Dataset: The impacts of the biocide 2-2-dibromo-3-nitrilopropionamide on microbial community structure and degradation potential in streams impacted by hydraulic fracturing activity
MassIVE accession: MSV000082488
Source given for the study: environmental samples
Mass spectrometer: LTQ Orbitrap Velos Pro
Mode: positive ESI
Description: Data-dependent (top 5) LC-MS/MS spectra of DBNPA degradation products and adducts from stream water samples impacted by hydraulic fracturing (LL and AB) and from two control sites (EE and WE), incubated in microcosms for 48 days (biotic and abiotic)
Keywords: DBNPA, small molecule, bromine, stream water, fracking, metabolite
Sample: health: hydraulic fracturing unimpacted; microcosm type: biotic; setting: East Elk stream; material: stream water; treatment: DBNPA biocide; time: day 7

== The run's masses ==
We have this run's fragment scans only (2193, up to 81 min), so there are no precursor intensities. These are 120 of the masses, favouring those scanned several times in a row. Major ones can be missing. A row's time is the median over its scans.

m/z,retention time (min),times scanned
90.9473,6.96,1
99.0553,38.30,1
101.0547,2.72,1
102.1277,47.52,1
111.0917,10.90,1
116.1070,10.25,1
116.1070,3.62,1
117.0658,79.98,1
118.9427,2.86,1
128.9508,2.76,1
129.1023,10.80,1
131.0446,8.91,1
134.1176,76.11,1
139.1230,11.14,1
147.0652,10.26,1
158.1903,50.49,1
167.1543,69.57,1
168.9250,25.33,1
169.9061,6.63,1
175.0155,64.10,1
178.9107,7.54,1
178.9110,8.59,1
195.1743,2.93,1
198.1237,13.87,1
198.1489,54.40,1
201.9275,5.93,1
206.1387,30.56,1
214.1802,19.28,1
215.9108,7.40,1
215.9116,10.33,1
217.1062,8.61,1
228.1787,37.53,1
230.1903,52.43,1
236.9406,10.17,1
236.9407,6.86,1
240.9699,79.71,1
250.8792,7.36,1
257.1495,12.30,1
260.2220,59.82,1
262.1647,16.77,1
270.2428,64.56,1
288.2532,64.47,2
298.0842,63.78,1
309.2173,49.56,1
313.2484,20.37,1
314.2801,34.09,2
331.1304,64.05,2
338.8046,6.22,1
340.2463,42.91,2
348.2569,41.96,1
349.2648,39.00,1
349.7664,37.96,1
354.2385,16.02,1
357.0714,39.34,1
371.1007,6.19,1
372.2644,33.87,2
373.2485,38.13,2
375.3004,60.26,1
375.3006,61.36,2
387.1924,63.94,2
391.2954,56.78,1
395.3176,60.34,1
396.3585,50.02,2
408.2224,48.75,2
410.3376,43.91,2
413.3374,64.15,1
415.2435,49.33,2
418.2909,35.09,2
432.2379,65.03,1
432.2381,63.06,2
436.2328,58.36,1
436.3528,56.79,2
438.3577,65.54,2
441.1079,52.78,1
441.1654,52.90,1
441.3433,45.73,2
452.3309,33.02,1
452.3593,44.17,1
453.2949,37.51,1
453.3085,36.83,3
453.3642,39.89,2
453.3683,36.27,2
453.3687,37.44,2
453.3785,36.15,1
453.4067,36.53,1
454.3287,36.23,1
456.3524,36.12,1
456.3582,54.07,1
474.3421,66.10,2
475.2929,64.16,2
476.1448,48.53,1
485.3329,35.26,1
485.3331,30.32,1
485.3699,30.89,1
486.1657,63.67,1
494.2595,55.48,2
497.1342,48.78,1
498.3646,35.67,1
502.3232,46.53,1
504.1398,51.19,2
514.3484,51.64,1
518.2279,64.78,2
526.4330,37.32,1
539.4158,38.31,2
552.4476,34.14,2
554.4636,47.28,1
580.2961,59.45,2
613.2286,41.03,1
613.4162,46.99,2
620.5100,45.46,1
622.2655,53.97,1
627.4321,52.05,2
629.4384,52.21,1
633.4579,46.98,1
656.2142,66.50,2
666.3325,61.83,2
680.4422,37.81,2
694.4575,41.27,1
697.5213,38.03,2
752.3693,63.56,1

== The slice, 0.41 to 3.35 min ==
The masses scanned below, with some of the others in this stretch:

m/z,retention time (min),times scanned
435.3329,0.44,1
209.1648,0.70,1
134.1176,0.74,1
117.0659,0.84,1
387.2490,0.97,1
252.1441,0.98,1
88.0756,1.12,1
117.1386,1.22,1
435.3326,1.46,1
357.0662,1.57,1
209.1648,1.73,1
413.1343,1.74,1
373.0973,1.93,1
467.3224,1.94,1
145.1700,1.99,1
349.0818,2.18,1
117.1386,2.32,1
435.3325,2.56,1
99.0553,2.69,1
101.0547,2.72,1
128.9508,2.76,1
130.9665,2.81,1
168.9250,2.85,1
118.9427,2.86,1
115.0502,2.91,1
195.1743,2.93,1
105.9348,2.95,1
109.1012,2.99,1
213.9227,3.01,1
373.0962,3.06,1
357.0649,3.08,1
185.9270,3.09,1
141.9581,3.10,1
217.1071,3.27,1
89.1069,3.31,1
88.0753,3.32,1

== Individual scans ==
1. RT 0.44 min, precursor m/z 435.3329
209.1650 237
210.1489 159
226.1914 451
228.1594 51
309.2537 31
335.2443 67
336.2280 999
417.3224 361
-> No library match. Candidate ion formulas, none certain: C24H43N4O3+, score 0.89. Top candidate: [M+H]+ of C24H42N4O3. Under C24H43N4O3+: assigned ions: 417.3224 C24H41N4O2+, 336.2280 C18H30N3O3+, 335.2443 C18H31N4O2+, 228.1594 C12H22NO3+, 226.1914 C12H24N3O+, 210.1489 C12H20NO2+, 209.1650 C12H21N2O+. Precursor loses H2O to 417.3224.

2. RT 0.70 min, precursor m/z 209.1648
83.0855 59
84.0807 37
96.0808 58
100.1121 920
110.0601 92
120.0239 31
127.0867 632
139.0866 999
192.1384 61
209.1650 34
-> Likely formula C12H20N2O ([M+H]+, ion C12H21N2O+). Estimated probability 0.92.
Peak formulas, by exact mass:
83.0855 C6H11+
96.0808 C6H10N+
100.1121 C6H14N+
110.0601 C6H8NO+ (C6H13N lost)
127.0867 C6H11N2O+ (C6H10 lost)
139.0866 C7H11N2O+ (C5H10 lost)
192.1384 C12H18NO+ (NH3 lost)
209.1650 C12H21N2O+ precursor

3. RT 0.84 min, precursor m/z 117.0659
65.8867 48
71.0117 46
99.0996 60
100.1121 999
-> Best ion formula, uncertain: C4H9N2O2+. Some main peaks are unassigned, so the spectrum may be mixed.

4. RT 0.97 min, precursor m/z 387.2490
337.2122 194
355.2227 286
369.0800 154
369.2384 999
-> Likely formula C19H34N2O6 ([M+H]+, ion C19H35N2O6+). Estimated probability 0.98.
Peak formulas, by exact mass:
337.2122 C18H29N2O4+
355.2227 C18H31N2O5+ (CH4O lost)
369.2384 C19H33N2O5+ (H2O lost)
Possible structures for C19H34N2O6 [M+H]+ (probability):
14% COC(=O)CCCCC(=O)NCCCCCCNC(=O)CCCCC(=O)O (in silico)
86% something else

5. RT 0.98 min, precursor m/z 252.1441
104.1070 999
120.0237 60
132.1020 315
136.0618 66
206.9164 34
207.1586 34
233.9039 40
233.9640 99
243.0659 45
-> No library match. Candidate ion formulas, none certain: C10H22NO6+, score 0.13. Fragments with one fitting formula: 104.1070 C5H14NO+. Possible markers: 104.1070 (choline).

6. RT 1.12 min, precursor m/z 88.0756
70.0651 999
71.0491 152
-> Likely formula C4H9NO ([M+H]+, ion C4H10NO+). Estimated probability 0.94.
Peak formulas, by exact mass:
70.0651 C4H8N+ (H2O lost)
71.0491 C4H7O+ (NH3 lost)
Possible structures for C4H9NO [M+H]+ (probability):
6% 3-iminobutan-2-ol, CC(=N)C(C)O
6% 4-iminobutan-2-ol, CC(O)CC=N
5% 4-iminobutan-1-ol, N=CCCCO
83% something else

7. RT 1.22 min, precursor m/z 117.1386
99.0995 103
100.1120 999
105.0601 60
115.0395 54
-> Likely formula C6H16N2 ([M+H]+, ion C6H17N2+). Estimated probability 0.99.
Peak formulas, by exact mass:
100.1120 C6H14N+ (NH3 lost)
Possible structures for C6H16N2 [M+H]+ (probability):
32% 1,6-Hexanediamine, NCCCCCCN
4% 2-ethylbutane-1,3-diamine, CCC(CN)C(C)N
4% N',N'-diethylethane-1,2-diamine, CCN(CC)CCN
60% something else

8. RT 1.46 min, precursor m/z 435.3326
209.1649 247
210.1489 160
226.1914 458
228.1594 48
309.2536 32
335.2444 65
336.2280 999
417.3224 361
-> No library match. Candidate ion formulas, none certain: C24H43N4O3+, score 0.89. Top candidate: [M+H]+ of C24H42N4O3. Under C24H43N4O3+: assigned ions: 417.3224 C24H41N4O2+, 336.2280 C18H30N3O3+, 335.2444 C18H31N4O2+, 228.1594 C12H22NO3+, 226.1914 C12H24N3O+, 210.1489 C12H20NO2+, 209.1649 C12H21N2O+. Precursor loses H2O to 417.3224.

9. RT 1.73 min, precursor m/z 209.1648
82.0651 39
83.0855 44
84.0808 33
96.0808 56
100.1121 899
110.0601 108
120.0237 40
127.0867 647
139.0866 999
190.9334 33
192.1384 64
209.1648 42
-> Likely formula C12H20N2O ([M+H]+, ion C12H21N2O+). Estimated probability 0.92.
Peak formulas, by exact mass:
83.0855 C6H11+
96.0808 C6H10N+
100.1121 C6H14N+
110.0601 C6H8NO+ (C6H13N lost)
127.0867 C6H11N2O+ (C6H10 lost)
139.0866 C7H11N2O+ (C5H10 lost)
192.1384 C12H18NO+ (NH3 lost)
209.1648 C12H21N2O+ precursor

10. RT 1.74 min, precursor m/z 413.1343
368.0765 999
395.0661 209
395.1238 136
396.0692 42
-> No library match. Candidate ion formulas, none certain: C21H21N2O7+, score 0.56. Top candidate: [M+H]+ of C21H20N2O7. Under C21H21N2O7+: assigned ions: 395.1238 C21H19N2O6+, 368.0765 C19H14NO7+. Precursor loses H2O to 395.1238, C2H7N to 368.0765.

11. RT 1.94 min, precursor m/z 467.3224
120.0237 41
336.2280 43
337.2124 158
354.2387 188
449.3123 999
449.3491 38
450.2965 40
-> Composition C24H43N4O5+; not identified further. Estimated probability 0.99.
Peak formulas, by exact mass:
336.2280 C18H30N3O3+
337.2124 C18H29N2O4+
354.2387 C18H32N3O4+
449.3123 C24H41N4O4+ (H2O lost)
450.2965 C24H40N3O5+ (NH3 lost)

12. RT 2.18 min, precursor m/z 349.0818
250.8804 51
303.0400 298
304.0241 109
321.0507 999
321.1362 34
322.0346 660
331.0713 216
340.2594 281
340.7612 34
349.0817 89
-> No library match. Formula: undetermined. Precursor loses H2O to 331.0713, C2H4 to 321.0507, C2H7N to 304.0241, C2H6O to 303.0400.

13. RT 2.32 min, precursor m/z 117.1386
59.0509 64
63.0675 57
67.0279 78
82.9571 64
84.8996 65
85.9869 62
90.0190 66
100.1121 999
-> Likely formula C6H16N2 ([M+H]+, ion C6H17N2+). Estimated probability 0.99.
Peak formulas, by exact mass:
100.1121 C6H14N+ (NH3 lost)
Possible structures for C6H16N2 [M+H]+ (probability):
47% 1,6-Hexanediamine, NCCCCCCN
10% 2-propan-2-ylpropane-1,3-diamine, CC(C)C(CN)CN
6% N',N'-diethylethane-1,2-diamine, CCN(CC)CCN
37% something else

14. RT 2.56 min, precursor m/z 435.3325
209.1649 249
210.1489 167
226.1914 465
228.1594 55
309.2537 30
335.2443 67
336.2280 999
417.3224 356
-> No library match. Candidate ion formulas, none certain: C24H43N4O3+, score 0.89. Top candidate: [M+H]+ of C24H42N4O3. Under C24H43N4O3+: assigned ions: 417.3224 C24H41N4O2+, 336.2280 C18H30N3O3+, 335.2443 C18H31N4O2+, 228.1594 C12H22NO3+, 226.1914 C12H24N3O+, 210.1489 C12H20NO2+, 209.1649 C12H21N2O+. Precursor loses H2O to 417.3224.

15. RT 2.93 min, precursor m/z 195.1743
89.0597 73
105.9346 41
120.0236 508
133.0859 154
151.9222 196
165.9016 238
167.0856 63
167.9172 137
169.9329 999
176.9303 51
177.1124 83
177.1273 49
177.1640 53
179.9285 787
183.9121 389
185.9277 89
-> Best ion formula, uncertain: C13H23O+. Some main peaks are unassigned, so the spectrum may be mixed.

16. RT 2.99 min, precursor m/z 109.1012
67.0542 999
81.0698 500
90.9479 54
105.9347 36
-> Composition C8H13+; not identified further. Estimated probability 0.93.
Peak formulas, by exact mass:
67.0542 C5H7+ (C3H6 lost)
81.0698 C6H9+ (C2H4 lost)

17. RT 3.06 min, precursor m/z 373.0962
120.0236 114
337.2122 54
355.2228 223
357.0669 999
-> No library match. Candidate ion formulas, none certain: C17H17N4O4S+, score 0.38.

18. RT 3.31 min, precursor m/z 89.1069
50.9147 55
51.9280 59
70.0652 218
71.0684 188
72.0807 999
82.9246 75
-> Likely formula C4H12N2 ([M+H]+, ion C4H13N2+). Estimated probability 0.97.
Peak formulas, by exact mass:
72.0807 C4H10N+ (NH3 lost)
Possible structures for C4H12N2 [M+H]+ (probability):
7% 1,1-Dimethylethylenediamine, CN(C)CCN
4% Putrescine, NCCCCN
89% something else

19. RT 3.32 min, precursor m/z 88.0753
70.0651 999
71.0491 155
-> Likely formula C4H9NO ([M+H]+, ion C4H10NO+). Estimated probability 0.94.
Peak formulas, by exact mass:
70.0651 C4H8N+ (H2O lost)
71.0491 C4H7O+ (NH3 lost)
Possible structures for C4H9NO [M+H]+ (probability):
16% 3-aminobut-3-en-2-ol, C=C(N)C(C)O
14% 2-methylazetidin-2-ol, CC1(O)CCN1
5% 3-methylazetidin-2-ol, CC1CNC1O
65% something else

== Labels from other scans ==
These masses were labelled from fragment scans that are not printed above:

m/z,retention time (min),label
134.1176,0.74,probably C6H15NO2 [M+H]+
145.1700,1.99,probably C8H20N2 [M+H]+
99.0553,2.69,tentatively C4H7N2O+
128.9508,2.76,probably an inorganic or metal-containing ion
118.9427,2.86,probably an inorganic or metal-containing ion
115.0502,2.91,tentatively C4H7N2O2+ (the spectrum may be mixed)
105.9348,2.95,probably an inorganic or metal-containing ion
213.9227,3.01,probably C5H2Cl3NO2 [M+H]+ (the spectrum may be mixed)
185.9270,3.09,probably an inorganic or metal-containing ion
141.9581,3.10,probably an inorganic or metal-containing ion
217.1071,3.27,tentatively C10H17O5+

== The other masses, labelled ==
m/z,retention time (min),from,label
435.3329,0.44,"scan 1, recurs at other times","unknown (perhaps background, or a peak's tail)"
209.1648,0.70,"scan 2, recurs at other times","probably C12H20N2O [M+H]+ (perhaps background, or a peak's tail)"
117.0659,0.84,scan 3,tentatively C4H9N2O2+ (the spectrum may be mixed)
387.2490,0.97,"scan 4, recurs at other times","probably C19H34N2O6 [M+H]+ (perhaps background, or a peak's tail)"
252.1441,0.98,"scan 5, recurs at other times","unknown (perhaps background, or a peak's tail)"
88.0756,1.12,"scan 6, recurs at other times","probably C4H9NO [M+H]+ (perhaps background, or a peak's tail)"
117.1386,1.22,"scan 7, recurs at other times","probably C6H16N2 [M+H]+ (perhaps background, or a peak's tail)"
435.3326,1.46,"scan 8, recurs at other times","unknown (perhaps background, or a peak's tail)"
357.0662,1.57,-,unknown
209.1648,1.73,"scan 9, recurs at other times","probably C12H20N2O [M+H]+ (perhaps background, or a peak's tail)"
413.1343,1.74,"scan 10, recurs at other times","unknown (perhaps background, or a peak's tail)"
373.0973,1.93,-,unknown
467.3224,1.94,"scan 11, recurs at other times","C24H43N4O5+ (perhaps background, or a peak's tail)"
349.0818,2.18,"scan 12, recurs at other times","unknown (perhaps background, or a peak's tail)"
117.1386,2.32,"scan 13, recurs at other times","probably C6H16N2 [M+H]+ (perhaps background, or a peak's tail)"
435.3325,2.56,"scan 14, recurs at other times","unknown (perhaps background, or a peak's tail)"
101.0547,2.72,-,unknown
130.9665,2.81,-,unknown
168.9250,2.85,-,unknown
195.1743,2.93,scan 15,tentatively C13H23O+ (the spectrum may be mixed)
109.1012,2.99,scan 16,C8H13+
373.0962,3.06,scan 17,unknown
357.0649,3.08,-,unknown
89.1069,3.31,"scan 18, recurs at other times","probably C4H12N2 [M+H]+ (perhaps background, or a peak's tail)"
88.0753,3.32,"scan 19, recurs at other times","probably C4H9NO [M+H]+ (perhaps background, or a peak's tail)"